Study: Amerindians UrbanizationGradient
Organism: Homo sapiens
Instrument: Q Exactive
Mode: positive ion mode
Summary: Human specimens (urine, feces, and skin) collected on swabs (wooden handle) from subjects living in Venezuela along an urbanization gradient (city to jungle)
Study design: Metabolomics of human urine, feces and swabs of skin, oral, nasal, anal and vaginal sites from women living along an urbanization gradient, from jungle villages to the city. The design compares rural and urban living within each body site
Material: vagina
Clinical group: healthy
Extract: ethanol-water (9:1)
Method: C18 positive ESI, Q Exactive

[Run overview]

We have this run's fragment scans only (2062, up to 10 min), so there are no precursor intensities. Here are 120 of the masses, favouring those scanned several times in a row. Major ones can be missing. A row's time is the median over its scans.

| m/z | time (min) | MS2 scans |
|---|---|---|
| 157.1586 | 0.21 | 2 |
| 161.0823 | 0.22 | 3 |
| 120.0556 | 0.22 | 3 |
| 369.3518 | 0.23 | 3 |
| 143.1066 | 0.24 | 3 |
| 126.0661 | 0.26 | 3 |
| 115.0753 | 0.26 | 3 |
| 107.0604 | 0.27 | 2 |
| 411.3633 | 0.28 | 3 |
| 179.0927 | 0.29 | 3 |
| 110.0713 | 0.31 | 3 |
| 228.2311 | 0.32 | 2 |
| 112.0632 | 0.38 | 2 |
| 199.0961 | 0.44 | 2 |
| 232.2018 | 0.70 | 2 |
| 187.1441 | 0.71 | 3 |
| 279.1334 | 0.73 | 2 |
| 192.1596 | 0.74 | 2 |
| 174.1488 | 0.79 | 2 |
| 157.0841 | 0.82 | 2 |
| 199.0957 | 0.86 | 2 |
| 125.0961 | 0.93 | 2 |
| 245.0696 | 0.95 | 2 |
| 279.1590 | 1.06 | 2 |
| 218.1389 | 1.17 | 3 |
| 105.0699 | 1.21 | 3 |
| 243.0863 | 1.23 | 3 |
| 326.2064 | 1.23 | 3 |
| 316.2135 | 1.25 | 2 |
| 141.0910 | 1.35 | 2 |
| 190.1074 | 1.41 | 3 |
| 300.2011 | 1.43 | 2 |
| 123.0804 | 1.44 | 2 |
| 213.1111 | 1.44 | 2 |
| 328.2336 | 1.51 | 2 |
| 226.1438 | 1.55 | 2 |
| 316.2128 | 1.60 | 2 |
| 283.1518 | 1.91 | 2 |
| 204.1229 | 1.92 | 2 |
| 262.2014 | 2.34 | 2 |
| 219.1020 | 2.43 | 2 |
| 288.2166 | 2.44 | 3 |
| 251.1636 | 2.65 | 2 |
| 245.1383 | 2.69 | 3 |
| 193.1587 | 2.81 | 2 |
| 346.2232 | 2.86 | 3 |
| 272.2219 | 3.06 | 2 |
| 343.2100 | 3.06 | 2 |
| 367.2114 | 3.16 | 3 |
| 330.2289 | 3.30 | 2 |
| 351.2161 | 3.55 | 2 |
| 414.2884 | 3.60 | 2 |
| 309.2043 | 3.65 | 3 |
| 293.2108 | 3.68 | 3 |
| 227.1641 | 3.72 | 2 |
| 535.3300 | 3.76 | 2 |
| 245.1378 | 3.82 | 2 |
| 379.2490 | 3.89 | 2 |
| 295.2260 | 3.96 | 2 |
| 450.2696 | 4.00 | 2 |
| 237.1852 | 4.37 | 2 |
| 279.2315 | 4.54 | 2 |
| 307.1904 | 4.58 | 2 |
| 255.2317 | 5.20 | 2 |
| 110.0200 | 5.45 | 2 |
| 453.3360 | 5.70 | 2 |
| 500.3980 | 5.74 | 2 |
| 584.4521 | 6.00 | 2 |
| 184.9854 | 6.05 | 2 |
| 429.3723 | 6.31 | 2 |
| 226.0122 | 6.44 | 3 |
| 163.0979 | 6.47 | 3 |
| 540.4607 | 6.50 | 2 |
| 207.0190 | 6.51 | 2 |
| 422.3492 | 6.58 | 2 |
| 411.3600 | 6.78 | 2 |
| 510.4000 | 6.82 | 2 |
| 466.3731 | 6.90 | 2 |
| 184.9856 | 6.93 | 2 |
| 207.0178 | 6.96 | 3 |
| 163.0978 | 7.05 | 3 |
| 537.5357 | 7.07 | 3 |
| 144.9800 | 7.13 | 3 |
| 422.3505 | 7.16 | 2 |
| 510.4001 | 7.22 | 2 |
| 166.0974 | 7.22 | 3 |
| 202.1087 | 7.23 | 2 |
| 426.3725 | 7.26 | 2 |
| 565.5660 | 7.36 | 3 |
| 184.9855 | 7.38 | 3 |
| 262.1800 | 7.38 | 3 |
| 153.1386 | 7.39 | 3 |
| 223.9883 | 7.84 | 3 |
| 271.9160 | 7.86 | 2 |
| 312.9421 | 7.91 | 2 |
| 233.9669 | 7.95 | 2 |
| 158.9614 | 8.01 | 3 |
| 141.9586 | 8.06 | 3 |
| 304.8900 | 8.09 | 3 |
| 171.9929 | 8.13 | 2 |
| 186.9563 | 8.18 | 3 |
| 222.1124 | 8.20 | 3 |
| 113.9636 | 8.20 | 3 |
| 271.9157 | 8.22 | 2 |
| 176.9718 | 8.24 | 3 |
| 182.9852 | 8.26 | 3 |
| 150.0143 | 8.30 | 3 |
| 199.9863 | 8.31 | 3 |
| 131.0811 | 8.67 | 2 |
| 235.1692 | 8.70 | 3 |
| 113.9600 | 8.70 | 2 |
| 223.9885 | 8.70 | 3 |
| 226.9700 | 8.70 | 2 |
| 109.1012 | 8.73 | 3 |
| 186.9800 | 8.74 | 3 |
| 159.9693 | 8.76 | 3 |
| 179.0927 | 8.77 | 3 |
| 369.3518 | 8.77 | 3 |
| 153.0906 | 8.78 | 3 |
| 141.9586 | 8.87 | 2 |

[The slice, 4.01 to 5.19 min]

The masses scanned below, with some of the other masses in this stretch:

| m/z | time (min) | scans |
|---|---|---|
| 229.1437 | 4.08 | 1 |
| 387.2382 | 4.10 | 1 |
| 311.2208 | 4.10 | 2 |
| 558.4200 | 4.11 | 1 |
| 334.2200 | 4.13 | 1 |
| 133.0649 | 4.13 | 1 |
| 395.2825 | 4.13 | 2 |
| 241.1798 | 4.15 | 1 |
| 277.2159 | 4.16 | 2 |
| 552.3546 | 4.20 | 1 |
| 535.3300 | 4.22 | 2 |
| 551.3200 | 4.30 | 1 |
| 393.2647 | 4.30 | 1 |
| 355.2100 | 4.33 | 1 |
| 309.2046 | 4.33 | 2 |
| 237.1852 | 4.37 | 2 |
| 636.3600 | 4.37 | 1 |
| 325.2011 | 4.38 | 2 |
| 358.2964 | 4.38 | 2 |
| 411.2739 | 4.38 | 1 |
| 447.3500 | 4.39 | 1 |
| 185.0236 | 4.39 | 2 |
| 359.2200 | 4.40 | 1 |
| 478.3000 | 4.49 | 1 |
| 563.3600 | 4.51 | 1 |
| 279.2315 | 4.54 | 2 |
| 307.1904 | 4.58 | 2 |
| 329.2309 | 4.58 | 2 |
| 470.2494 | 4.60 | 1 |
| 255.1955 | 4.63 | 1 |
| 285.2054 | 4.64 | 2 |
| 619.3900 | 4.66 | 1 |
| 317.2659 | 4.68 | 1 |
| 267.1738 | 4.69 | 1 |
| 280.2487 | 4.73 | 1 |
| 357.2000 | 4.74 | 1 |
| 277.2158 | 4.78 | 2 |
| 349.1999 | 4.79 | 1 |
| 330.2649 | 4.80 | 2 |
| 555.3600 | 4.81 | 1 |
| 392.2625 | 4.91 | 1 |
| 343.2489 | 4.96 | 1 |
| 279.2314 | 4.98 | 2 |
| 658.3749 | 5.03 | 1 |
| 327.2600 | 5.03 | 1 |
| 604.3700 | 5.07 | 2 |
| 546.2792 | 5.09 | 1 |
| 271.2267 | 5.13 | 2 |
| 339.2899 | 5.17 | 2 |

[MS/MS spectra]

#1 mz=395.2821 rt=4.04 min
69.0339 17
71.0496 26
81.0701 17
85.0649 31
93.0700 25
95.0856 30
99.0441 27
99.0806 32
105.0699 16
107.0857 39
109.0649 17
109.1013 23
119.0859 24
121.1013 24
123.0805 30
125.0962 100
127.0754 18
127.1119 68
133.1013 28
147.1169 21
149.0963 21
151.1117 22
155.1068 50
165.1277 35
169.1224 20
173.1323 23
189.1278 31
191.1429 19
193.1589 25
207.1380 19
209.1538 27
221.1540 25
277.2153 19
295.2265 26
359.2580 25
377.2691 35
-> Ion formula C23H39O5+; adduct and structure open.
Peak formulas, by exact mass:
  377.2691 C23H37O4+ (loss of H2O)
  359.2580 C23H35O3+ (loss of 2 H2O)
  295.2265 C18H31O3+ (loss of C5H8O2)
  277.2153 C18H29O2+ (loss of C5H10O3)
  221.1540 C14H21O2+ (loss of C9H18O3)
  209.1538 C13H21O2+ (loss of C10H18O3)
  207.1380 C13H19O2+ (loss of C10H20O3)
  193.1589 C13H21O+
  191.1429 C13H19O+
  189.1278 C13H17O+
  173.1323 C13H17+
  169.1224 C10H17O2+
  165.1277 C11H17O+
  155.1068 C9H15O2+
  151.1117 C10H15O+
  149.0963 C10H13O+
  147.1169 C11H15+
  133.1013 C10H13+
  127.1119 C8H15O+
  127.0754 C7H11O2+
  125.0962 C8H13O+
  123.0805 C8H11O+
  119.0859 C9H11+
  109.1013 C8H13+
  109.0649 C7H9O+
  107.0857 C8H11+
  105.0699 C8H9+
  99.0806 C6H11O+
  99.0441 C5H7O2+
  95.0856 C7H11+
  93.0700 C7H9+
  85.0649 C5H9O+
  81.0701 C6H9+
  71.0496 C4H7O+
  69.0339 C4H5O+

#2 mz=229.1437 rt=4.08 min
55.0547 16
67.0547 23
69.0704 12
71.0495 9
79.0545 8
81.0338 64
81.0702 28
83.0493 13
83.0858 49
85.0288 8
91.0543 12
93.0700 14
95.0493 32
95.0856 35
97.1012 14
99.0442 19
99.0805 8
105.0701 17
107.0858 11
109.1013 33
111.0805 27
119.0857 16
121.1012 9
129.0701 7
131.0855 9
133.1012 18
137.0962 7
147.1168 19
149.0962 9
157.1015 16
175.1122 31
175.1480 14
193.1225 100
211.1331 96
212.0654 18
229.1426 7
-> Ion formula C12H21O4+; adduct and structure open.
Peak formulas, by exact mass:
  229.1426 C12H21O4+ (precursor)
  211.1331 C12H19O3+ (loss of H2O)
  193.1225 C12H17O2+ (loss of 2 H2O)
  175.1122 C12H15O+ (loss of 3 H2O)
  157.1015 C12H13+
  149.0962 C10H13O+
  147.1168 C11H15+
  137.0962 C9H13O+ (loss of C3H8O3)
  133.1012 C10H13+
  131.0855 C10H11+
  129.0701 C10H9+
  119.0857 C9H11+
  111.0805 C7H11O+ (loss of C5H10O3)
  109.1013 C8H13+ (loss of C4H8O4)
  107.0858 C8H11+ (loss of C4H10O4)
  105.0701 C8H9+
  99.0805 C6H11O+ (loss of C6H10O3)
  99.0442 C5H7O2+ (loss of C7H14O2)
  97.1012 C7H13+ (loss of C5H8O4)
  95.0856 C7H11+ (loss of C5H10O4)
  95.0493 C6H7O+ (loss of C6H14O3)
  93.0700 C7H9+ (loss of C5H12O4)
  91.0543 C7H7+
  85.0288 C4H5O2+ (loss of C8H16O2)
  83.0858 C6H11+ (loss of C6H10O4)
  83.0493 C5H7O+ (loss of C7H14O3)
  81.0702 C6H9+ (loss of C6H12O4)
  81.0338 C5H5O+ (loss of C7H16O3)
  79.0545 C6H7+ (loss of C6H14O4)
  71.0495 C4H7O+ (loss of C8H14O3)
  69.0704 C5H9+ (loss of C7H12O4)
  67.0547 C5H7+ (loss of C7H14O4)
  55.0547 C4H7+ (loss of C8H14O4)

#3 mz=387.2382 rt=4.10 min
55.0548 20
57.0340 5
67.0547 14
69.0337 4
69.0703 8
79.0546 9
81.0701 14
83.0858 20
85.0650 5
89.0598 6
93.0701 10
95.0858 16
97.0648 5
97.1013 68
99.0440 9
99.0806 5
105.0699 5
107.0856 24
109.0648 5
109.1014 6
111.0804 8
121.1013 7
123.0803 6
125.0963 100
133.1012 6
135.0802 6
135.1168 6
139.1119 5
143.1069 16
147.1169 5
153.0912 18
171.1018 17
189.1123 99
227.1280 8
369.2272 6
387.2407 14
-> Tentative composition C20H35O7+.
Peak formulas, by exact mass:
  387.2407 C20H35O7+ (precursor)
  369.2272 C20H33O6+ (loss of H2O)
  227.1280 C12H19O4+ (loss of C8H16O3)
  189.1123 C9H17O4+ (loss of C11H18O3)
  171.1018 C9H15O3+
  153.0912 C9H13O2+
  147.1169 C11H15+
  143.1069 C8H15O2+
  139.1119 C9H15O+
  135.1168 C10H15+
  135.0802 C9H11O+
  133.1012 C10H13+
  125.0963 C8H13O+
  123.0803 C8H11O+
  111.0804 C7H11O+
  109.1014 C8H13+
  109.0648 C7H9O+
  107.0856 C8H11+
  105.0699 C8H9+
  99.0806 C6H11O+
  99.0440 C5H7O2+
  97.1013 C7H13+
  97.0648 C6H9O+
  95.0858 C7H11+
  93.0701 C7H9+
  89.0598 C4H9O2+
  85.0650 C5H9O+
  83.0858 C6H11+
  81.0701 C6H9+
  79.0546 C6H7+
  69.0703 C5H9+
  67.0547 C5H7+
  57.0340 C3H5O+
  55.0548 C4H7+

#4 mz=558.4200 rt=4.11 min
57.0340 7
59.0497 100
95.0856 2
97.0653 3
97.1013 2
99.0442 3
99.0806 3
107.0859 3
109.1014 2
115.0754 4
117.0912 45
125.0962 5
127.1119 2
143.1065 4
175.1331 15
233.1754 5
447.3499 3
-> PPG (9), CC(O)COC(C)COC(C)COC(C)COC(C)COC(C)COC(C)COC(C)COC(C)CO; C27H56O10, [M+NH4]+. No standard was run. Class: Organooxygen compounds.
Peak formulas, by exact mass:
  233.1754 C12H25O4+
  175.1331 C9H19O3+
  125.0962 C8H13O+
  117.0912 C6H13O2+
  115.0754 C6H11O2+
  59.0497 C3H7O+
  57.0340 C3H5O+
Candidates for C27H56O10 [M+NH4]+, with the chance of each:
  91% PPG (9), CC(O)COC(C)COC(C)COC(C)COC(C)COC(C)COC(C)COC(C)COC(C)CO
  9% not listed

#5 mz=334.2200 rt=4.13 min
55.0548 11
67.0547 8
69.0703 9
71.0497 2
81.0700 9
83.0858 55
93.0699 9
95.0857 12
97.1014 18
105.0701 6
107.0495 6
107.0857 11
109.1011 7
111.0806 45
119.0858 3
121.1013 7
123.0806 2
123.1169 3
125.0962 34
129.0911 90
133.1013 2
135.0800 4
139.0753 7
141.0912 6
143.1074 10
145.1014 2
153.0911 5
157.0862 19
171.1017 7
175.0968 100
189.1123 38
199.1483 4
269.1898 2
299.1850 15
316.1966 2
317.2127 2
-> Likely formula C16H28O6 ([M+NH4]+, ion C16H32NO6+).
Peak formulas, by exact mass:
  299.1850 C16H27O5+ (loss of H2O + NH3)
  199.1483 C15H19+
  189.1123 C9H17O4+ (loss of C7H15NO2)
  175.0968 C8H15O4+ (loss of C8H17NO2)
  171.1017 C9H15O3+ (loss of C7H17NO3)
  157.0862 C8H13O3+ (loss of C8H19NO3)
  153.0911 C9H13O2+
  143.1074 C8H15O2+ (loss of C8H17NO4)
  141.0912 C8H13O2+ (loss of C8H19NO4)
  139.0753 C8H11O2+
  135.0800 C9H11O+
  129.0911 C7H13O2+
  125.0962 C8H13O+
  111.0806 C7H11O+
  109.1011 C8H13+
  107.0857 C8H11+
  107.0495 C7H7O+
  105.0701 C8H9+
  97.1014 C7H13+
  95.0857 C7H11+
  93.0699 C7H9+
  83.0858 C6H11+
  81.0700 C6H9+
  69.0703 C5H9+
  67.0547 C5H7+
  55.0548 C4H7+

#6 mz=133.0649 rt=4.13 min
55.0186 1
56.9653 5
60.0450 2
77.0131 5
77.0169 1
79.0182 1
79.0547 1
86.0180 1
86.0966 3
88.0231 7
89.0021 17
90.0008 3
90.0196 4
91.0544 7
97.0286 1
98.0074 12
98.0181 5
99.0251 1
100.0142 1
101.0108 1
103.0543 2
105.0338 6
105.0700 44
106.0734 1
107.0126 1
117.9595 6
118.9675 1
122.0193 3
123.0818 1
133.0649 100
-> Ion formula C9H9O+; adduct and structure open.
Peak formulas, by exact mass:
  133.0649 C9H9O+ (precursor)
  105.0700 C8H9+ (loss of CO)
  105.0338 C7H5O+ (loss of C2H4)
  91.0544 C7H7+ (loss of C2H2O)

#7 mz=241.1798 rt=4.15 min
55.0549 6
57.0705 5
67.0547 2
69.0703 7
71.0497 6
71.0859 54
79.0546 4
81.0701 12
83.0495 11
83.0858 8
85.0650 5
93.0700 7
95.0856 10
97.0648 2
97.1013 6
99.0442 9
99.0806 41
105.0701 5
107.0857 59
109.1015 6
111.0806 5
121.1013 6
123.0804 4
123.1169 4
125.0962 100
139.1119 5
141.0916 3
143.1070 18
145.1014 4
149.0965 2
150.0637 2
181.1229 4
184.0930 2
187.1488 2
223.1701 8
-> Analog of FA 18:3;O; mass difference -54.0470, -C4H6. 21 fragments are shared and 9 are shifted. Ion C14H25O3+, neutral C14H24O3. The formula is firmer than the structure.
Peak formulas, by exact mass:
  223.1701 C14H23O2+ (loss of H2O)
  187.1488 C14H19+ (loss of 3 H2O)
  181.1229 C11H17O2+ (loss of C3H8O)
  145.1014 C11H13+
  141.0916 C8H13O2+ (loss of C6H12O)
  125.0962 C8H13O+ (loss of C6H12O2)
  123.1169 C9H15+ (loss of C5H10O3)
  123.0804 C8H11O+ (loss of C6H14O2)
  109.1015 C8H13+ (loss of C6H12O3)
  107.0857 C8H11+ (loss of C6H14O3)
  105.0701 C8H9+
  99.0806 C6H11O+ (loss of C8H14O2)
  97.1013 C7H13+ (loss of C7H12O3)
  97.0648 C6H9O+ (loss of C8H16O2)
  95.0856 C7H11+ (loss of C7H14O3)
  93.0700 C7H9+ (loss of C7H16O3)
  83.0858 C6H11+ (loss of C8H14O3)
  83.0495 C5H7O+ (loss of C9H18O2)
  81.0701 C6H9+ (loss of C8H16O3)
  79.0546 C6H7+ (loss of C8H18O3)
  71.0859 C5H11+ (loss of C9H14O3)
  69.0703 C5H9+ (loss of C9H16O3)
  67.0547 C5H7+ (loss of C9H18O3)
  55.0549 C4H7+ (loss of C10H18O3)

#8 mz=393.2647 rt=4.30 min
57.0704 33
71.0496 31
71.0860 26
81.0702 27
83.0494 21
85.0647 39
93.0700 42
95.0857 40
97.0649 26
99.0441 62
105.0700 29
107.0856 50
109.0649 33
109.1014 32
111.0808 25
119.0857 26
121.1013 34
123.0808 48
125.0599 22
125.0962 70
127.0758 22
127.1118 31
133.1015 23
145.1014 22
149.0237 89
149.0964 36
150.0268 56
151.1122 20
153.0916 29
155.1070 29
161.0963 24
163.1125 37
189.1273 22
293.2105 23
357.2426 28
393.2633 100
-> Tentative composition C23H37O5+.
Peak formulas, by exact mass:
  393.2633 C23H37O5+ (precursor)
  357.2426 C23H33O3+ (loss of 2 H2O)
  293.2105 C18H29O3+ (loss of C5H8O2)
  189.1273 C13H17O+
  163.1125 C11H15O+
  161.0963 C11H13O+
  155.1070 C9H15O2+
  153.0916 C9H13O2+
  151.1122 C10H15O+
  149.0964 C10H13O+
  149.0237 C8H5O3+
  145.1014 C11H13+
  133.1015 C10H13+
  127.1118 C8H15O+
  127.0758 C7H11O2+
  125.0962 C8H13O+
  125.0599 C7H9O2+
  123.0808 C8H11O+
  119.0857 C9H11+
  111.0808 C7H11O+
  109.1014 C8H13+
  109.0649 C7H9O+
  107.0856 C8H11+
  105.0700 C8H9+
  99.0441 C5H7O2+
  97.0649 C6H9O+
  95.0857 C7H11+
  93.0700 C7H9+
  85.0647 C5H9O+
  83.0494 C5H7O+
  81.0702 C6H9+
  71.0860 C5H11+
  71.0496 C4H7O+
  57.0704 C4H9+

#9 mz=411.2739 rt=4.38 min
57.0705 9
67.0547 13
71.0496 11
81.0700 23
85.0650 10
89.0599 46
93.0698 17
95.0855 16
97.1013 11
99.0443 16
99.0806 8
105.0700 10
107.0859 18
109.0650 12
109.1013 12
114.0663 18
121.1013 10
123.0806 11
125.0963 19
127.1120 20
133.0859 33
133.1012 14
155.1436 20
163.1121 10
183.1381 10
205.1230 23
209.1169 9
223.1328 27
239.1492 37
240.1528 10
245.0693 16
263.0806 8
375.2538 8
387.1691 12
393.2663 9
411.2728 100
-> Tentative composition C23H39O6+.
Peak formulas, by exact mass:
  411.2728 C23H39O6+ (precursor)
  393.2663 C23H37O5+ (loss of H2O)
  375.2538 C23H35O4+ (loss of 2 H2O)
  239.1492 C10H23O6+ (loss of C13H16)
  223.1328 C13H19O3+ (loss of C10H20O3)
  209.1169 C12H17O3+
  205.1230 C13H17O2+
  183.1381 C11H19O2+
  163.1121 C11H15O+
  155.1436 C10H19O+
  133.1012 C10H13+
  127.1120 C8H15O+
  125.0963 C8H13O+
  123.0806 C8H11O+
  109.1013 C8H13+
  109.0650 C7H9O+
  107.0859 C8H11+
  105.0700 C8H9+
  99.0806 C6H11O+
  99.0443 C5H7O2+
  97.1013 C7H13+
  95.0855 C7H11+
  93.0698 C7H9+
  85.0650 C5H9O+
  81.0700 C6H9+
  71.0496 C4H7O+
  67.0547 C5H7+
  57.0705 C4H9+

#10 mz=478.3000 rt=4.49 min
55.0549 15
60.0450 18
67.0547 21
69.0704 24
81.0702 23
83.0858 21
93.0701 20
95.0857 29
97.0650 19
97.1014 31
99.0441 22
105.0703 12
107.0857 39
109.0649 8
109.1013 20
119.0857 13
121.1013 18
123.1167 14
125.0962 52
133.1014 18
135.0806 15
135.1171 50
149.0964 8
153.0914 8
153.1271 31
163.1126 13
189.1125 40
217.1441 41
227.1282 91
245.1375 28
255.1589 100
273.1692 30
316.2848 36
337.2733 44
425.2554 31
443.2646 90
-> Ion formula C23H44NO9+; adduct and structure open. Class: Glycerolipids.
Peak formulas, by exact mass:
  443.2646 C23H39O8+ (loss of H2O + NH3)
  425.2554 C23H37O7+ (loss of 2 H2O + NH3)
  337.2733 C21H37O3+ (loss of C2H7NO6)
  316.2848 C18H38NO3+ (loss of C5H6O6)
  273.1692 C14H25O5+
  255.1589 C14H23O4+
  245.1375 C12H21O5+
  227.1282 C12H19O4+
  217.1441 C11H21O4+
  189.1125 C9H17O4+
  163.1126 C11H15O+
  153.1271 C10H17O+
  153.0914 C9H13O2+
  149.0964 C10H13O+
  135.1171 C10H15+
  135.0806 C9H11O+
  133.1014 C10H13+
  125.0962 C8H13O+
  123.1167 C9H15+
  119.0857 C9H11+
  109.1013 C8H13+
  109.0649 C7H9O+
  107.0857 C8H11+
  105.0703 C8H9+
  99.0441 C5H7O2+
  97.1014 C7H13+
  97.0650 C6H9O+
  95.0857 C7H11+
  93.0701 C7H9+
  83.0858 C6H11+
  81.0702 C6H9+
  69.0704 C5H9+
  67.0547 C5H7+
  55.0549 C4H7+

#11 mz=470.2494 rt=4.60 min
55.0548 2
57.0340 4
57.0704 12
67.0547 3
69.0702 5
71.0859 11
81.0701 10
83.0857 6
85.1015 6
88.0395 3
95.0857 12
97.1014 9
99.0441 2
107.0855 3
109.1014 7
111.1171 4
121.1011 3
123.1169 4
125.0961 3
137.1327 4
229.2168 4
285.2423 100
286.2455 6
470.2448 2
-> Ion formula C20H41NO9P+; adduct and structure open. Class: Glycerophospholipids.
Peak formulas, by exact mass:
  285.2423 C17H33O3+ (loss of C3H8NO6P)
  123.1169 C9H15+
  109.1014 C8H13+
  97.1014 C7H13+
  95.0857 C7H11+
  85.1015 C6H13+
  83.0857 C6H11+
  81.0701 C6H9+
  71.0859 C5H11+
  69.0702 C5H9+
  57.0704 C4H9+
  57.0340 C3H5O+

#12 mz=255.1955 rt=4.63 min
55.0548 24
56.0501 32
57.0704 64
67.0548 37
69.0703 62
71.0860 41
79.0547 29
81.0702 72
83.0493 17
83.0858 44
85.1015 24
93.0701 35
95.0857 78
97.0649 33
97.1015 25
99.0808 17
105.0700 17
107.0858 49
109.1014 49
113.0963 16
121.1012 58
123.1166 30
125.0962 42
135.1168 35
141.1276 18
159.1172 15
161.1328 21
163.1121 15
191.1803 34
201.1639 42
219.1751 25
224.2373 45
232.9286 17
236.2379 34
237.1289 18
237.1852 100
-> Ion formula C15H27O3+; adduct and structure open.
Peak formulas, by exact mass:
  237.1852 C15H25O2+ (loss of H2O)
  219.1751 C15H23O+ (loss of 2 H2O)
  201.1639 C15H21+ (loss of 3 H2O)
  191.1803 C14H23+ (loss of CH2O2 + H2O)
  161.1328 C12H17+
  159.1172 C12H15+
  141.1276 C9H17O+ (loss of C6H10O2)
  135.1168 C10H15+ (loss of C5H12O3)
  125.0962 C8H13O+ (loss of C7H14O2)
  123.1166 C9H15+ (loss of C6H12O3)
  113.0963 C7H13O+ (loss of C8H14O2)
  109.1014 C8H13+ (loss of C7H14O3)
  107.0858 C8H11+ (loss of C7H16O3)
  105.0700 C8H9+
  99.0808 C6H11O+ (loss of C9H16O2)
  97.1015 C7H13+ (loss of C8H14O3)
  97.0649 C6H9O+ (loss of C9H18O2)
  95.0857 C7H11+ (loss of C8H16O3)
  93.0701 C7H9+ (loss of C8H18O3)
  85.1015 C6H13+ (loss of C9H14O3)
  83.0858 C6H11+ (loss of C9H16O3)
  83.0493 C5H7O+ (loss of C10H20O2)
  81.0702 C6H9+ (loss of C9H18O3)
  79.0547 C6H7+ (loss of C9H20O3)
  71.0860 C5H11+ (loss of C10H16O3)
  69.0703 C5H9+ (loss of C10H18O3)
  67.0548 C5H7+ (loss of C10H20O3)
  57.0704 C4H9+ (loss of C11H18O3)
  55.0548 C4H7+

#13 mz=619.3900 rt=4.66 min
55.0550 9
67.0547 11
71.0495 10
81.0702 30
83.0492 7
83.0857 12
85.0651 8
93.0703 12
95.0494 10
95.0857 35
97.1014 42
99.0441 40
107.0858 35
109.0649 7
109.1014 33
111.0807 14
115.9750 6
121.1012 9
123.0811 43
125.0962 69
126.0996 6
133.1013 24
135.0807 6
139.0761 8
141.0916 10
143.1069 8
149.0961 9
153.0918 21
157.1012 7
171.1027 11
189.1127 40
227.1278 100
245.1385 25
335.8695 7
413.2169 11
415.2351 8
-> Fragments with one fitting formula: 171.1027 C9H15O3+, 157.1012 C12H13+, 153.0918 C9H13O2+, 141.0916 C8H13O2+, 135.0807 C9H11O+, 133.1013 C10H13+, 123.0811 C8H11O+, 111.0807 C7H11O+, 109.1014 C8H13+, 107.0858 C8H11+, 97.1014 C7H13+, 95.0857 C7H11+, 95.0494 C6H7O+, 93.0703 C7H9+, 85.0651 C5H9O+, 83.0857 C6H11+, 81.0702 C6H9+, 71.0495 C4H7O+, 67.0547 C5H7+, 55.0550 C4H7+. Formula candidates: C28H59O14+, score 0.28.

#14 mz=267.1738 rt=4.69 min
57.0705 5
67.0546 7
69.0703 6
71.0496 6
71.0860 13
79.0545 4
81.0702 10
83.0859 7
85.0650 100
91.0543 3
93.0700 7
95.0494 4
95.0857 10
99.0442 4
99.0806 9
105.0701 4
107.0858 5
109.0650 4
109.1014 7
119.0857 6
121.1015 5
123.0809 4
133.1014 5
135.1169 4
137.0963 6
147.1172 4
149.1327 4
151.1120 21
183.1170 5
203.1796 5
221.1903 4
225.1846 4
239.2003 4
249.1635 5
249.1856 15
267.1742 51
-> Tentative composition C19H23O+.
Peak formulas, by exact mass:
  267.1742 C19H23O+ (precursor)
  249.1635 C19H21+ (loss of H2O)
  183.1170 C14H15+ (loss of C5H8O)
  151.1120 C10H15O+ (loss of C9H8)
  137.0963 C9H13O+ (loss of C10H10)
  133.1014 C10H13+ (loss of C9H10O)
  119.0857 C9H11+ (loss of C10H12O)
  109.1014 C8H13+ (loss of C11H10O)
  109.0650 C7H9O+ (loss of C12H14)
  107.0858 C8H11+ (loss of C11H12O)
  99.0806 C6H11O+ (loss of C13H12)
  95.0857 C7H11+ (loss of C12H12O)
  95.0494 C6H7O+ (loss of C13H16)
  93.0700 C7H9+ (loss of C12H14O)
  85.0650 C5H9O+ (loss of C14H14)
  83.0859 C6H11+ (loss of C13H12O)
  81.0702 C6H9+ (loss of C13H14O)
  71.0860 C5H11+ (loss of C14H12O)
  71.0496 C4H7O+ (loss of C15H16)
  69.0703 C5H9+ (loss of C14H14O)
  67.0546 C5H7+
  57.0705 C4H9+

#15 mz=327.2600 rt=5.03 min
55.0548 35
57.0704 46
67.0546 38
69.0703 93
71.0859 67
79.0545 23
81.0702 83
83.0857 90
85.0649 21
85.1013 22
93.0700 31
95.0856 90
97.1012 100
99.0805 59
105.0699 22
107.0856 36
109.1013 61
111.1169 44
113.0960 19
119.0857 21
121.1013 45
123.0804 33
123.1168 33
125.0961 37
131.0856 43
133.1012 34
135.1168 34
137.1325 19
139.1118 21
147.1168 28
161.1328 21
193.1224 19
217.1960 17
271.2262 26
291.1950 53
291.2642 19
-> Fragments with one fitting formula: 123.1168 C9H15+, 119.0857 C9H11+, 111.1169 C8H15+, 109.1013 C8H13+, 107.0856 C8H11+, 105.0699 C8H9+, 97.1012 C7H13+, 95.0856 C7H11+, 93.0700 C7H9+, 85.1013 C6H13+, 83.0857 C6H11+, 81.0702 C6H9+, 79.0545 C6H7+, 71.0859 C5H11+, 69.0703 C5H9+, 67.0546 C5H7+, 57.0704 C4H9+, 55.0548 C4H7+.

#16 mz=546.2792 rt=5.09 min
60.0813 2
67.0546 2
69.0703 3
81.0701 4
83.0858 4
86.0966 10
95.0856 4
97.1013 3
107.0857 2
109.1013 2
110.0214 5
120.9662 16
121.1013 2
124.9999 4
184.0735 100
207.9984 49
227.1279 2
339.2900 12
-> Ion formula C24H46NNaO9P+; adduct and structure open. Class: Glycerophospholipids. Another ion of the same compound would help confirm this.
Peak formulas, by exact mass:
  339.2900 C21H39O3+
  207.9984 C3H8NNaO6P+
  110.0214 C3H5NNaO2+
  86.0966 C5H12N+

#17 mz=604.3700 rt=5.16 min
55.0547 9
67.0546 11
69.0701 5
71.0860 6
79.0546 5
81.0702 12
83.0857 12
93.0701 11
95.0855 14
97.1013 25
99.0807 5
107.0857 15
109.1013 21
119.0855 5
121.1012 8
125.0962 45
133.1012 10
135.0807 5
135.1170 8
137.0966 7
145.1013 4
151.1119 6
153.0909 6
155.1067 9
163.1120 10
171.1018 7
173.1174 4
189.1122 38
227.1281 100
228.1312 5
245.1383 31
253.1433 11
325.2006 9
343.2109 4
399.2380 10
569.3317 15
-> Tentative composition C30H54NO11+.
Peak formulas, by exact mass:
  569.3317 C30H49O10+ (loss of H2O + NH3)
  399.2380 C21H35O7+
  343.2109 C18H31O6+
  325.2006 C18H29O5+
  253.1433 C14H21O4+
  245.1383 C12H21O5+
  227.1281 C12H19O4+
  189.1122 C9H17O4+
  173.1174 C9H17O3+
  171.1018 C9H15O3+
  163.1120 C11H15O+
  155.1067 C9H15O2+
  153.0909 C9H13O2+
  151.1119 C10H15O+
  145.1013 C11H13+
  137.0966 C9H13O+
  135.1170 C10H15+
  135.0807 C9H11O+
  133.1012 C10H13+
  125.0962 C8H13O+
  119.0855 C9H11+
  109.1013 C8H13+
  107.0857 C8H11+
  99.0807 C6H11O+
  97.1013 C7H13+
  95.0855 C7H11+
  93.0701 C7H9+
  83.0857 C6H11+
  81.0702 C6H9+
  79.0546 C6H7+
  71.0860 C5H11+
  69.0701 C5H9+
  67.0546 C5H7+
  55.0547 C4H7+

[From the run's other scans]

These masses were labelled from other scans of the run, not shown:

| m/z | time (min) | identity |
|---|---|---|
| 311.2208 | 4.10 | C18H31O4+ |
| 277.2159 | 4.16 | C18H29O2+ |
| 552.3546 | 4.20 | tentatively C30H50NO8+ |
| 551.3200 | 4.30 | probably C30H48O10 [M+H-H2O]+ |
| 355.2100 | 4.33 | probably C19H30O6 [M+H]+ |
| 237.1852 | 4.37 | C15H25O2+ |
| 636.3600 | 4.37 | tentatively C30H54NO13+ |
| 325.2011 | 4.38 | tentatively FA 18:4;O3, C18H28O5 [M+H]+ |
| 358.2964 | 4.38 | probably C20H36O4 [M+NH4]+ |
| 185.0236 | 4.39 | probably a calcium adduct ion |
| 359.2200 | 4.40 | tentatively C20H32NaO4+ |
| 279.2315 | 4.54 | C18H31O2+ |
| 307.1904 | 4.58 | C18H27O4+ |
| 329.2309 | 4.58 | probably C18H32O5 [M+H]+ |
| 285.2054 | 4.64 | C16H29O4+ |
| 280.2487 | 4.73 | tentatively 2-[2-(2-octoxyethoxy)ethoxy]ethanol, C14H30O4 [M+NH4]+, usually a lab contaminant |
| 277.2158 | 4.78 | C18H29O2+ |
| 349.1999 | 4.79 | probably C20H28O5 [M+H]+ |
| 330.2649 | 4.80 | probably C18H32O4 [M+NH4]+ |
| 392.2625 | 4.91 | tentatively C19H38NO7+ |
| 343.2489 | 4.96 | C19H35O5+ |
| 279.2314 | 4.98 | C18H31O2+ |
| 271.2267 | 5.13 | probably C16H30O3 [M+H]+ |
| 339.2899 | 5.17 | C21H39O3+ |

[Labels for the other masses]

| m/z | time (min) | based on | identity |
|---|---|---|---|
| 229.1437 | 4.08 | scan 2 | C12H21O4+ |
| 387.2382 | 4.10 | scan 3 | tentatively C20H35O7+ |
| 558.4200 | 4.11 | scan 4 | PPG (9), C27H56O10 [M+NH4]+, usually a lab contaminant |
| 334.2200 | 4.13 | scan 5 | probably C16H28O6 [M+NH4]+ |
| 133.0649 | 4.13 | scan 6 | C9H9O+ |
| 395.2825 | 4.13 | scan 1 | C23H39O5+ |
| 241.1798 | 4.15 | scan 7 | C14H25O3+ |
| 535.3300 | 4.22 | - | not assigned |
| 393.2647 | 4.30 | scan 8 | tentatively C23H37O5+ |
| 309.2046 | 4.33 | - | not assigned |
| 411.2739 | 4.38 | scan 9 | tentatively C23H39O6+ |
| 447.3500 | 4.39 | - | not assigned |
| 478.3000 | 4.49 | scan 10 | C23H44NO9+ |
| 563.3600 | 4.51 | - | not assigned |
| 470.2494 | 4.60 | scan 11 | C20H41NO9P+ |
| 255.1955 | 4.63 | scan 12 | C15H27O3+ |
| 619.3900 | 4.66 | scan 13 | not assigned |
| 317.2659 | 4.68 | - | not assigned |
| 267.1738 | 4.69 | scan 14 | tentatively C19H23O+ |
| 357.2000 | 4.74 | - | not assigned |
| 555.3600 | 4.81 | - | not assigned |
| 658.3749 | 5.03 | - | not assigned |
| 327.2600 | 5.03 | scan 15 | not assigned |
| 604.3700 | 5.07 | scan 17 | tentatively C30H54NO11+ |
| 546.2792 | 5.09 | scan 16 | probably C24H46NNaO9P+ |